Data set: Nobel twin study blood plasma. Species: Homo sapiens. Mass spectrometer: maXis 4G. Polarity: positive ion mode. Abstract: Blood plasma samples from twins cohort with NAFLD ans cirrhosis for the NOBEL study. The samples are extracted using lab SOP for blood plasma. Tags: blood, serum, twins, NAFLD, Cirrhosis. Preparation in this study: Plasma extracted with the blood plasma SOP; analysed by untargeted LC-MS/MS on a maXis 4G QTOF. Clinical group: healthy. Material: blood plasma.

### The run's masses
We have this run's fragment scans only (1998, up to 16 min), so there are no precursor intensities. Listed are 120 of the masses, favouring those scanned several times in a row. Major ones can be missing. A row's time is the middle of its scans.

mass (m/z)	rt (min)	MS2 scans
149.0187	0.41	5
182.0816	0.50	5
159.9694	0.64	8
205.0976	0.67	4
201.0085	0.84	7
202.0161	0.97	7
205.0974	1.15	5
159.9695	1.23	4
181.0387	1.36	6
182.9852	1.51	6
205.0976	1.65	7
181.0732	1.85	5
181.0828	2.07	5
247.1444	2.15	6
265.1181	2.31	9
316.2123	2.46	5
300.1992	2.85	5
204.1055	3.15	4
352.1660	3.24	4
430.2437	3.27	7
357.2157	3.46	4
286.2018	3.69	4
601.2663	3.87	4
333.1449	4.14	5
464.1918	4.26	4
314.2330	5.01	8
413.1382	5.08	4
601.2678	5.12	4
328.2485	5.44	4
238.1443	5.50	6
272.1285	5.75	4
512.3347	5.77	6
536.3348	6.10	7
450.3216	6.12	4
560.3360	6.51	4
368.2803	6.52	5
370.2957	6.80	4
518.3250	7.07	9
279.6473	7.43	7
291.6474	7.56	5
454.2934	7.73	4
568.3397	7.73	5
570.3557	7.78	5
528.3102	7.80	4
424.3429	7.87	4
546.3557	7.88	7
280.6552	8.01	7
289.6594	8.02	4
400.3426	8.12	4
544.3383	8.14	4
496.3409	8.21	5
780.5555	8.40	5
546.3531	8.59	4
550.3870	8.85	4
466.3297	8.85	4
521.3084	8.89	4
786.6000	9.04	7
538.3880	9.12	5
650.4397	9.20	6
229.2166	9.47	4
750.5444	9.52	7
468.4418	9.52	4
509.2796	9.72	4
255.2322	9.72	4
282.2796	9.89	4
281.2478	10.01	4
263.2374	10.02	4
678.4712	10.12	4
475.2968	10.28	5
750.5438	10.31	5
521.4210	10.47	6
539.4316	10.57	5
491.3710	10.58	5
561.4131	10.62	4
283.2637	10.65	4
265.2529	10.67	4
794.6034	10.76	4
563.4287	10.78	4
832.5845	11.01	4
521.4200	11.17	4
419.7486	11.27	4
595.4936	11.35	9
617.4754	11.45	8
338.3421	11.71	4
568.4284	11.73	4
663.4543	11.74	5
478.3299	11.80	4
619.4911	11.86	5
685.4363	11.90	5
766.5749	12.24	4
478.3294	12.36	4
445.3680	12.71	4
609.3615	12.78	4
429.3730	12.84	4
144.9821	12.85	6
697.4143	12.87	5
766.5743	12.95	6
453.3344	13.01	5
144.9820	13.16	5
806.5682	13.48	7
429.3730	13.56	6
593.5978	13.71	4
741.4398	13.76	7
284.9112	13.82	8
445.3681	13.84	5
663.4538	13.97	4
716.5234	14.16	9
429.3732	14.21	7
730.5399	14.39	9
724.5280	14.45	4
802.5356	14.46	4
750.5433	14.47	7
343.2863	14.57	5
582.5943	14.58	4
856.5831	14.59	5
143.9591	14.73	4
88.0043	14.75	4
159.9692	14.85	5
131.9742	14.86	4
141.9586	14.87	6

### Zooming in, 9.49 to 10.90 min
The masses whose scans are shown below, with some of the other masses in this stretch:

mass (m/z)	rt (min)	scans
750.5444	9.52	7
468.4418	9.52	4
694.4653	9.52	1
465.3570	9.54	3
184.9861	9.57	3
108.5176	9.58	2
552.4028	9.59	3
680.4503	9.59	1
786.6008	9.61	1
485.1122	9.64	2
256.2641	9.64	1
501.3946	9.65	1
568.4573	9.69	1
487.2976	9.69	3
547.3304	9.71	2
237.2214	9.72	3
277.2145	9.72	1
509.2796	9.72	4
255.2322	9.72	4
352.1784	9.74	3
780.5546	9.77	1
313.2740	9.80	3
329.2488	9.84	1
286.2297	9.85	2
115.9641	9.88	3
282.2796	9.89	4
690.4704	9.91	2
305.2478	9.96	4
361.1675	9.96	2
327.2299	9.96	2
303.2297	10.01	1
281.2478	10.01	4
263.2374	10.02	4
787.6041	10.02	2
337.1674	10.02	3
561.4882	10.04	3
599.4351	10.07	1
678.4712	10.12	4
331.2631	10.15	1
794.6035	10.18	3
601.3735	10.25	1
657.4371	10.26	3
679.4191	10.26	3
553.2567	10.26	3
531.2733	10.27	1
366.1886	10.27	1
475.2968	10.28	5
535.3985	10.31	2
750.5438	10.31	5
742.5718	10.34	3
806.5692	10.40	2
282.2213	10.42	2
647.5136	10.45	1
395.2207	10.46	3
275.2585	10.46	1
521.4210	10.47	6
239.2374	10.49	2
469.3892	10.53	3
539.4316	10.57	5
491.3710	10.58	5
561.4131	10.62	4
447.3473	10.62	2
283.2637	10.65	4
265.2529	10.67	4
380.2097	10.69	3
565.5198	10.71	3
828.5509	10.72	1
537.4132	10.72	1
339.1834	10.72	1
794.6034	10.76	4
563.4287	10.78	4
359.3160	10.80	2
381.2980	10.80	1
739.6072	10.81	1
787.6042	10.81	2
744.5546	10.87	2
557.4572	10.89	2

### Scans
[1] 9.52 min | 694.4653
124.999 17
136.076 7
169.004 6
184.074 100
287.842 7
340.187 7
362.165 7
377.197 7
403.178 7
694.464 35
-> C35H69NO10P+; most likely C35H68NO10P as [M+H]+. No structure assigned.
Structure candidates for C35H69NO10P [M]+, most likely first: CCCCCCCCCCCC(=O)OC1C(COP(=O)(O)OCC[N+](C)(C)C)OC(OC)C1OC(=O)CCCCCCCCCCC, p=0.14; none of these, p=0.86
Assigned peaks: 694.464 C35H69NO10P+ precursor; 377.197 C21H29O6+; 184.074 C5H15NO4P+; 169.004 C7H6O3P+; 136.076 C8H10NO+

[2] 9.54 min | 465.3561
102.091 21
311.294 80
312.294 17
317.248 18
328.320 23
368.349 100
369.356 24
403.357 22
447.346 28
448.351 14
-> The ion is C28H49O5+. This scan alone may not settle the call.

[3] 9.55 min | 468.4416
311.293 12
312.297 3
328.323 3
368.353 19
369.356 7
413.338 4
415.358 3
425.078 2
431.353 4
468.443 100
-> Best ion formula, uncertain: C29H58NO3+.

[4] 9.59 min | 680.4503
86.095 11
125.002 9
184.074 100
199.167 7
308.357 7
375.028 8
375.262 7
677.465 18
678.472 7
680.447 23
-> C34H67NO10P+; most likely C34H66NO10P as [M+H]+. No structure assigned. Class: Glycerophospholipids.
Assigned peaks: 680.447 C34H67NO10P+ precursor; 184.074 C5H15NO4P+

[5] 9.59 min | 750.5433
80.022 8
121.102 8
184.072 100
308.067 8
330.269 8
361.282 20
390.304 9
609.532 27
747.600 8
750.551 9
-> Best ion formula, uncertain: C43H77NO7P+. Class: Glycerophospholipids.
Assigned peaks: 750.551 C43H77NO7P+ precursor; 121.102 C9H13+

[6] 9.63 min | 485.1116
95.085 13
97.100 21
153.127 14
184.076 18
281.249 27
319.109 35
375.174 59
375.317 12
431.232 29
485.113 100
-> Best ion formula, uncertain: C23H21F3N2NaO3S+. Another ion of the same compound would help confirm this.

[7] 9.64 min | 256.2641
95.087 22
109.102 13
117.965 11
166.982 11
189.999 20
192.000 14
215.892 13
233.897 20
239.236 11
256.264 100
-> Best ion formula, uncertain: C16H34NO+.

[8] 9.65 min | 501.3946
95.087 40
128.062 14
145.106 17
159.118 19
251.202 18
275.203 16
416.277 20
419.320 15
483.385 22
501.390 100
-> Mass differences fit H2O to 483.385. No formula scored well. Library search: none.

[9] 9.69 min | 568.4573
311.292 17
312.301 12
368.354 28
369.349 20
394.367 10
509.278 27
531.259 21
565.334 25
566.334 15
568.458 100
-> Best ion formula, uncertain: C33H62NO6+. This scan alone may not settle the call.

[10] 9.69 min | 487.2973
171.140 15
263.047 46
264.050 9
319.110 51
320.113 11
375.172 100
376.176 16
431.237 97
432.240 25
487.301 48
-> C29H44O4P+; most likely C29H43O4P as [M+H]+. No structure assigned. This scan alone may not settle the call.
Assigned peaks: 487.301 C29H44O4P+ precursor; 375.172 C21H28O4P+; 319.110 C17H20O4P+; 263.047 C13H12O4P+

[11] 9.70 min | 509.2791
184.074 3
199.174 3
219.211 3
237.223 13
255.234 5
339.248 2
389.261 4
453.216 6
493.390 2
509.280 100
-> Appears at about the same time as scan 10, and together they fit one molecule, C29H43O4P, as [M+H]+ there and [M+Na]+ here. So this ion is probably C29H43NaO4P+.

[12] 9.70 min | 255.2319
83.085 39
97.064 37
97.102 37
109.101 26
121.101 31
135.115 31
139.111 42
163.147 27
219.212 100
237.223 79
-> The ion is C16H31O2+.

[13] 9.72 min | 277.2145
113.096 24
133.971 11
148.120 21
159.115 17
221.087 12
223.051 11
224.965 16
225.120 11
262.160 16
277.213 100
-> The ion is C16H30NaO2+. Another ion of the same compound would help confirm this.

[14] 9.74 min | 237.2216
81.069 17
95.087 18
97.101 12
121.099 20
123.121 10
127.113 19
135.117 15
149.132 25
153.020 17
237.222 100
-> The ion is C16H29O+.

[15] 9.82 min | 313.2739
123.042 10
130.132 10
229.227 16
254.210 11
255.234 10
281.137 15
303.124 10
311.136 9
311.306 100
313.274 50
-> Best ion formula, uncertain: C19H37O3+. This scan alone may not settle the call. Some main peaks are unassigned, so the spectrum may be mixed.

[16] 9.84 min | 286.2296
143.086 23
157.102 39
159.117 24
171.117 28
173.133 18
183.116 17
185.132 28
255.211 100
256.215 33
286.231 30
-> Low-mass fragments fit 173.133 C13H17+, 171.117 C13H15+, 159.117 C12H15+, 143.086 C11H11+. No formula scored well. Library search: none.

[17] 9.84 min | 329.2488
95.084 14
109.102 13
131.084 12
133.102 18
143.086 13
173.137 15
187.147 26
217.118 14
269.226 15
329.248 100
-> Best ion formula, uncertain: C22H33O2+.

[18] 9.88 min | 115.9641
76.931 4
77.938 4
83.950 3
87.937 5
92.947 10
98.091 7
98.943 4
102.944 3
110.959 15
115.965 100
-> Likely inorganic or metal-containing ion. This scan alone may not settle the call.

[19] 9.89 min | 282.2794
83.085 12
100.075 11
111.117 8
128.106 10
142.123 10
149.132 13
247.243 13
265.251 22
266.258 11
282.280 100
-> The ion is C18H36NO+.

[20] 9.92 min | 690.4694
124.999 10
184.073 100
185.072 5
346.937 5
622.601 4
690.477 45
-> The ion is C36H69NO9P+. Class: Glycerophospholipids. This scan alone may not settle the call.
Assigned peaks: 690.477 C36H69NO9P+ precursor; 184.073 C5H15NO4P+

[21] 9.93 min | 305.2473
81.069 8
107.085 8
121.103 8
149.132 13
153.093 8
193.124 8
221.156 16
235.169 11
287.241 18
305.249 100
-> The ion is C20H33O2+.

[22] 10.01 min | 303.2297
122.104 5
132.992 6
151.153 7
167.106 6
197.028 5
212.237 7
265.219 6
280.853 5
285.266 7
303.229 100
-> Best ion formula, uncertain: C18H32NaO2+. This scan alone may not settle the call.

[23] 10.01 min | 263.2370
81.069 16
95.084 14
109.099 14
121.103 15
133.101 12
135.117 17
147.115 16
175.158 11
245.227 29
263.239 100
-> The ion is C18H31O+. May be an in-source fragment.

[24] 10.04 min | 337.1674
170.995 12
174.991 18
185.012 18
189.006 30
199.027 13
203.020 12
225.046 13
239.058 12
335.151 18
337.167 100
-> Likely metal adduct ion.

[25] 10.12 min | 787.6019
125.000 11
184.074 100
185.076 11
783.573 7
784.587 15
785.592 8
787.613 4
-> Best ion formula, uncertain: C44H85NO8P+. Class: Glycerophospholipids. The selected precursor is its M+1 isotope peak.

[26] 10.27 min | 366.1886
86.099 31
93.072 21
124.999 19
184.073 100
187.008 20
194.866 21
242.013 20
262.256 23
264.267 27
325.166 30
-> No formula scored well. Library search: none.

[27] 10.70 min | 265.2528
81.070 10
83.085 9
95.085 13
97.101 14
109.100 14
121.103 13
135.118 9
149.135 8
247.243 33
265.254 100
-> Mass differences fit H2O to 247.243. Low-mass fragments fit 97.101 C7H13+, 95.085 C7H11+, 81.070 C6H9+. No formula scored well. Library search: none.

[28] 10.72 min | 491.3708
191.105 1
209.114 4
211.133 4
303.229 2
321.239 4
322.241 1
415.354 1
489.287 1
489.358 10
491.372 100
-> C28H52NaO5+; most likely C28H52O5 as [M+Na]+. No structure assigned.
Assigned peaks: 491.372 C28H52NaO5+ precursor; 415.354 C26H48NaO2+; 321.239 C18H34NaO3+; 303.229 C18H32NaO2+; 211.133 C12H19O3+; 209.114 C10H18NaO3+; 191.105 C10H16NaO2+

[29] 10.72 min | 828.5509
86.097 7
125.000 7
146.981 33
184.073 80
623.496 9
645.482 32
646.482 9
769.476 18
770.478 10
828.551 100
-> Best ion formula, uncertain: C46H80NNaO8P+.
Assigned peaks: 828.551 C46H80NNaO8P+ precursor; 769.476 C43H71NaO8P+; 645.482 C34H71NaO7P+; 146.981 C2H5NaO4P+; 86.097 C5H12N+

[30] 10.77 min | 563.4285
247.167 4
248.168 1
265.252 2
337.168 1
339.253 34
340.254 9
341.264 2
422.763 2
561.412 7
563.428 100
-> Best ion formula, uncertain: C32H60NaO6+. Another ion of the same compound would help confirm this.
Assigned peaks: 563.428 C32H60NaO6+ precursor; 339.253 C20H35O4+; 247.167 C14H24NaO2+

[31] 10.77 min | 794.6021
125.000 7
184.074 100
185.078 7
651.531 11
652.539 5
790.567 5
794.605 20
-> Best ion formula, uncertain: C46H85NO7P+. Class: Glycerophospholipids.
Assigned peaks: 794.605 C46H85NO7P+ precursor; 651.531 C36H76O7P+; 184.074 C5H15NO4P+; 125.000 C2H6O4P+

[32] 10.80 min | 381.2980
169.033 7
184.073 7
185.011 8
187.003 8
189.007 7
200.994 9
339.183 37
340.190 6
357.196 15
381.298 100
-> The ion is C21H42NaO4+. Another ion of the same compound would help confirm this.

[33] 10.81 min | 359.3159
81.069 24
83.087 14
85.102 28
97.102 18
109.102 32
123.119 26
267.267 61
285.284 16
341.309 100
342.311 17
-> The ion is C21H43O4+. This scan alone may not settle the call.

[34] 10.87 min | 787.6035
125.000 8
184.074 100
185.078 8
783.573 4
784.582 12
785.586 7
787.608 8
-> The ion is C44H85NO8P+. Class: Glycerophospholipids. The selected precursor is its M+1 isotope peak.

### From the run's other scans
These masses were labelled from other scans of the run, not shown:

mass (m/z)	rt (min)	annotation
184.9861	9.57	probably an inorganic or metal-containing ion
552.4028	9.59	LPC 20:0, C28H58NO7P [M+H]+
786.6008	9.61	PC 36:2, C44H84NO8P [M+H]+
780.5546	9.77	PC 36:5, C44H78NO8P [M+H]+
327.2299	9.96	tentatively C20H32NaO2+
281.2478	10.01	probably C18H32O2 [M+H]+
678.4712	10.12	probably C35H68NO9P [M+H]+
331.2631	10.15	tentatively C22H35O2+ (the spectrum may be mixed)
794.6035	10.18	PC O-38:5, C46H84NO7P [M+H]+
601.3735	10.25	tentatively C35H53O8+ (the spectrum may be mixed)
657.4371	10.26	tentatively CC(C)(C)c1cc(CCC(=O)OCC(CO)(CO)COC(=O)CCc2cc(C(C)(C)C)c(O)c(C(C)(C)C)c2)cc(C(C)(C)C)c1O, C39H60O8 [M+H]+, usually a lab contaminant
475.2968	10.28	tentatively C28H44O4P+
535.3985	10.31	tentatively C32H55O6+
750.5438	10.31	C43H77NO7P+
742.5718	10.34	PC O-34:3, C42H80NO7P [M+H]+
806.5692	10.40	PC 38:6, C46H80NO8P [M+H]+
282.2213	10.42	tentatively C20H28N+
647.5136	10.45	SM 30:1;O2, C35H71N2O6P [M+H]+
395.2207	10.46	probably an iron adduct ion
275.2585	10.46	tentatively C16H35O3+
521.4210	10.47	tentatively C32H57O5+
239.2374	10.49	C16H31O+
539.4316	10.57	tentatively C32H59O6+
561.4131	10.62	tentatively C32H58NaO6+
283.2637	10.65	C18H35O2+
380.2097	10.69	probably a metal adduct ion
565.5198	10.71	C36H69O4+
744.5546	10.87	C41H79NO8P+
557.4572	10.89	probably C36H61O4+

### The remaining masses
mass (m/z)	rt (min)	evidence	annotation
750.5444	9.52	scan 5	tentatively C43H77NO7P+
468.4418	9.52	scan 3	tentatively C29H58NO3+
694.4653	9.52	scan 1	probably C35H68NO10P [M+H]+
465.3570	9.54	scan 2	probably C28H49O5+
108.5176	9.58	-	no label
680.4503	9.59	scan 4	probably C34H66NO10P [M+H]+
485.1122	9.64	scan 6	tentatively C23H21F3N2NaO3S+
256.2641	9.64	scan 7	tentatively C16H34NO+
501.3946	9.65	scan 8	no label
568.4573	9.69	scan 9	tentatively C33H62NO6+
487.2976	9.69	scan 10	probably C29H43O4P [M+H]+
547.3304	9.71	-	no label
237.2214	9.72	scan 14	probably C16H29O+
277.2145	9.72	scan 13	probably C16H30NaO2+
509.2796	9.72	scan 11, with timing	probably [M+Na]+ of the molecule that gives 487.2976 (C29H43O4P)
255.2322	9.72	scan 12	probably C16H31O2+
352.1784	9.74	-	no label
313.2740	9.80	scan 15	tentatively C19H37O3+ (the spectrum may be mixed)
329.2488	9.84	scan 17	tentatively C22H33O2+
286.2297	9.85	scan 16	no label
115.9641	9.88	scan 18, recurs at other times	probably an inorganic or metal-containing ion (perhaps background, or a peak's tail)
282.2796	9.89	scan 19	probably C18H36NO+
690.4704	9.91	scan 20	probably C36H69NO9P+
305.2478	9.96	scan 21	probably C20H33O2+
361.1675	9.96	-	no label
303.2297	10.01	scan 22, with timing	probably [M+Na]+ of the molecule that gives 281.2478 (C18H32O2)
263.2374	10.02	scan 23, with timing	probably [M+H-H2O]+ of the molecule that gives 281.2478 (C18H32O2)
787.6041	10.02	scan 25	perhaps an isotope peak of C44H85NO8P+
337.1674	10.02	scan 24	probably a metal adduct ion
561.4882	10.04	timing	probably [2M+H]+ of the molecule that gives 281.2478 (C18H32O2)
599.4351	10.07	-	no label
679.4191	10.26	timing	probably [M+Na]+ of the molecule that gives 657.4371 (C39H60O8), usually a lab contaminant
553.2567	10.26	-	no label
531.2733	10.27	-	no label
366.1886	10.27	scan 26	no label
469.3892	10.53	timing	probably [M+H]+ of the molecule that gives 491.3710 (C28H52O5)
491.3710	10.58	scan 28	probably C28H52O5 [M+Na]+
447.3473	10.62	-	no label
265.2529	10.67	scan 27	no label
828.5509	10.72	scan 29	tentatively C46H80NNaO8P+
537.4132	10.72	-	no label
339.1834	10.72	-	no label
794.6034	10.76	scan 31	tentatively C46H85NO7P+
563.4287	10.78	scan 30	tentatively C32H60NaO6+
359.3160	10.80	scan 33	probably C21H43O4+
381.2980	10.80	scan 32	probably C21H42NaO4+
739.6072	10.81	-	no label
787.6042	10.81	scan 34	perhaps an isotope peak of C44H85NO8P+

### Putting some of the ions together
- At 9.69 min, 2 masses probably come from one molecule, C29H43O4P: 487.2976 [M+H]+ and 509.2796 [M+Na]+.
- At 10.01 min, 4 masses probably come from one molecule, C18H32O2: 281.2478 [M+H]+, 303.2297 [M+Na]+, 263.2374 [M+H-H2O]+ and 561.4882 [2M+H]+.
- At 10.26 min, 2 masses probably come from one molecule, tentatively CC(C)(C)c1cc(CCC(=O)OCC(CO)(CO)COC(=O)CCc2cc(C(C)(C)C)c(O)c(C(C)(C)C)c2)cc(C(C)(C)C)c1O (C39H60O8), usually a lab contaminant: 657.4371 [M+H]+ and 679.4191 [M+Na]+.
- At 10.58 min, 2 masses probably come from one molecule, C28H52O5: 491.3710 [M+Na]+ and 469.3892 [M+H]+.